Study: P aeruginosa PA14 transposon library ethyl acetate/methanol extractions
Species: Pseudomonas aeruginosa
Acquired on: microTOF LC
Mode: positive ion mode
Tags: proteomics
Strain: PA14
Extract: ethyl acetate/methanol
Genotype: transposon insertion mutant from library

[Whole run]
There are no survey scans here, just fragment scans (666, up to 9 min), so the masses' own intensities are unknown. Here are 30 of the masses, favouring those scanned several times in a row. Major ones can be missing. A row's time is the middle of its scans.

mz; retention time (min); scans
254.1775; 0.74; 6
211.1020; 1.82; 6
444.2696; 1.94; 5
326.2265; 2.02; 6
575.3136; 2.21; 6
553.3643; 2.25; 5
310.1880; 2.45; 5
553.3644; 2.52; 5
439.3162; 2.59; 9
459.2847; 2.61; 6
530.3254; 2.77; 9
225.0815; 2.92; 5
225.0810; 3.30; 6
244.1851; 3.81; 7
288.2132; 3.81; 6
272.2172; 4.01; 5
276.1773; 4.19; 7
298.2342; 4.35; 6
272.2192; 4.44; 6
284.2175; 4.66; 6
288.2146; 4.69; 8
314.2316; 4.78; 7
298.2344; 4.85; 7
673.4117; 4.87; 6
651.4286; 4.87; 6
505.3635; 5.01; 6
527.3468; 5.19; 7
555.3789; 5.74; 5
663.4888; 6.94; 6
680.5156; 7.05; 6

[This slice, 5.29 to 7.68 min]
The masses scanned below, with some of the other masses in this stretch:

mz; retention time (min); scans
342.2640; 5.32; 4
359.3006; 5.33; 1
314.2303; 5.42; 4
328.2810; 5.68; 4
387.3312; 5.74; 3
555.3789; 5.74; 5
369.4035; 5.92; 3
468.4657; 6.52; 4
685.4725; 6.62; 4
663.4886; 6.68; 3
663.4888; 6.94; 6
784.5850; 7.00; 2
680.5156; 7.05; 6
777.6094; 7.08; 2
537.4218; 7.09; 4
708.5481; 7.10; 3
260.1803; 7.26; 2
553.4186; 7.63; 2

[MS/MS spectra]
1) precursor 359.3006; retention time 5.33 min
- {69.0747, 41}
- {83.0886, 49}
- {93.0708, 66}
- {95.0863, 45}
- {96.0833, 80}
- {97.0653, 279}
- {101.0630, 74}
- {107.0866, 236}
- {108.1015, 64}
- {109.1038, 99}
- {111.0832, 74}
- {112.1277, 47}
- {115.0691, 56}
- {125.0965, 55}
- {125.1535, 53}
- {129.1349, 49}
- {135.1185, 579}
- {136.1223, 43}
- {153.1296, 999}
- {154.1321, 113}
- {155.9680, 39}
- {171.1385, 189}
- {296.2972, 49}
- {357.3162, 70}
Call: Ion formula probably C24H39O2+. Estimated probability 0.66.
Annotated peaks: 93.0708 C7H9+; 95.0863 C7H11+; 97.0653 C6H9O+; 107.0866 C8H11+; 125.0965 C8H13O+; 135.1185 C10H15+; 171.1385 C10H19O2+ loss of C14H20

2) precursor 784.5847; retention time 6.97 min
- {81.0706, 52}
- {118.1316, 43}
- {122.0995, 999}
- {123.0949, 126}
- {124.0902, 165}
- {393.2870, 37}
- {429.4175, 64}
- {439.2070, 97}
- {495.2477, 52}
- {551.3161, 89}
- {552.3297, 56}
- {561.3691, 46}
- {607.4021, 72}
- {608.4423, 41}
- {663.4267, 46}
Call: Ion formula probably C44H83NO8P+. Some main peaks are unassigned, so the spectrum may be mixed.

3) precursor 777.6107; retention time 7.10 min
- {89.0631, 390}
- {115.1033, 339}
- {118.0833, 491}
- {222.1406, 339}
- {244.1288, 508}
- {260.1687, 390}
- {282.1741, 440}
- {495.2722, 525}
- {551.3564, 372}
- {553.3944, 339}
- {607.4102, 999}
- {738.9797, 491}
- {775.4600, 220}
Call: Ion formula probably C42H86N2O8P+. Estimated probability 0.65.
Annotated peaks: 244.1288 C8H23NO5P+; 553.3944 C27H58N2O7P+; 607.4102 C30H60N2O8P+ loss of C12H26

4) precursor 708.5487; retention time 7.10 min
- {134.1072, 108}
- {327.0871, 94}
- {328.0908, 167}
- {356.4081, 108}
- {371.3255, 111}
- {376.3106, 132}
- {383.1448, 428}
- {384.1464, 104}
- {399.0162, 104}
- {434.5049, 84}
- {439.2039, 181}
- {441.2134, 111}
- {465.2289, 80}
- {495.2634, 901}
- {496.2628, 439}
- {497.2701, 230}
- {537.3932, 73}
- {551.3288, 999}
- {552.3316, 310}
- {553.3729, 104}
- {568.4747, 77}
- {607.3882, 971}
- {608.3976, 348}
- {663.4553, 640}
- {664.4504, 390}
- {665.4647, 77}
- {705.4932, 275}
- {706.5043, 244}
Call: Ion formula probably C38H79NO8P+. Another ion of the same compound would help confirm this. Some main peaks are unassigned, so the spectrum may be mixed.

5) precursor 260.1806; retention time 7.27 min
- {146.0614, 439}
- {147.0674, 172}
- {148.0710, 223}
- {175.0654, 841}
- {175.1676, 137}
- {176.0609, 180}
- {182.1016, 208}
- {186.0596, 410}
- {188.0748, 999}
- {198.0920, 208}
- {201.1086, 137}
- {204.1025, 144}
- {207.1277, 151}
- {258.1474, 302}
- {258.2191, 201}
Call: Probably not a sample metabolite as such: calcium adduct ion, CaC11H28N2O2+. Estimated probability 0.64.

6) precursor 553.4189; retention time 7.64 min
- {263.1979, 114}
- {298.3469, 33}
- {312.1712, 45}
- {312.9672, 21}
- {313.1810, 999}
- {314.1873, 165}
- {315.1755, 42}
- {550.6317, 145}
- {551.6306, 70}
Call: Ion formula probably C34H58NaO4+. This scan alone may not settle the call. Estimated probability 0.64.
Chance of each structure for C34H58O4 [M+Na]+: 7-tetradecanoyloxyicosa-8,11,14,17-tetraenoic acid, CCC=CCC=CCC=CCC=CC(CCCCCC(=O)O)OC(=O)CCCCCCCCCCCCC, p=24%; something else, p=76%
Annotated peaks: 313.1810 C18H26NaO3+

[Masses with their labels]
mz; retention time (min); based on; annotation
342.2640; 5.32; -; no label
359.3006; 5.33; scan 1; tentatively C24H39O2+
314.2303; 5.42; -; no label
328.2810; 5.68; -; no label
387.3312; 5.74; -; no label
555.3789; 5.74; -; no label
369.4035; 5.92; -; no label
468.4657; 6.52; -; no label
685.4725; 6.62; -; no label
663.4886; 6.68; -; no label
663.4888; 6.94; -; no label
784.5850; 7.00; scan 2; tentatively C44H83NO8P+ (the spectrum may be mixed)
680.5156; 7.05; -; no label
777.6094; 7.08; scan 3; tentatively C42H86N2O8P+
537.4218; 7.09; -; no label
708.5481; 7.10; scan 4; tentatively C38H79NO8P+ (the spectrum may be mixed)
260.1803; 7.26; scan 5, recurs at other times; probably a calcium adduct ion (perhaps background, or a peak's tail)
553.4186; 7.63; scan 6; tentatively C34H58NaO4+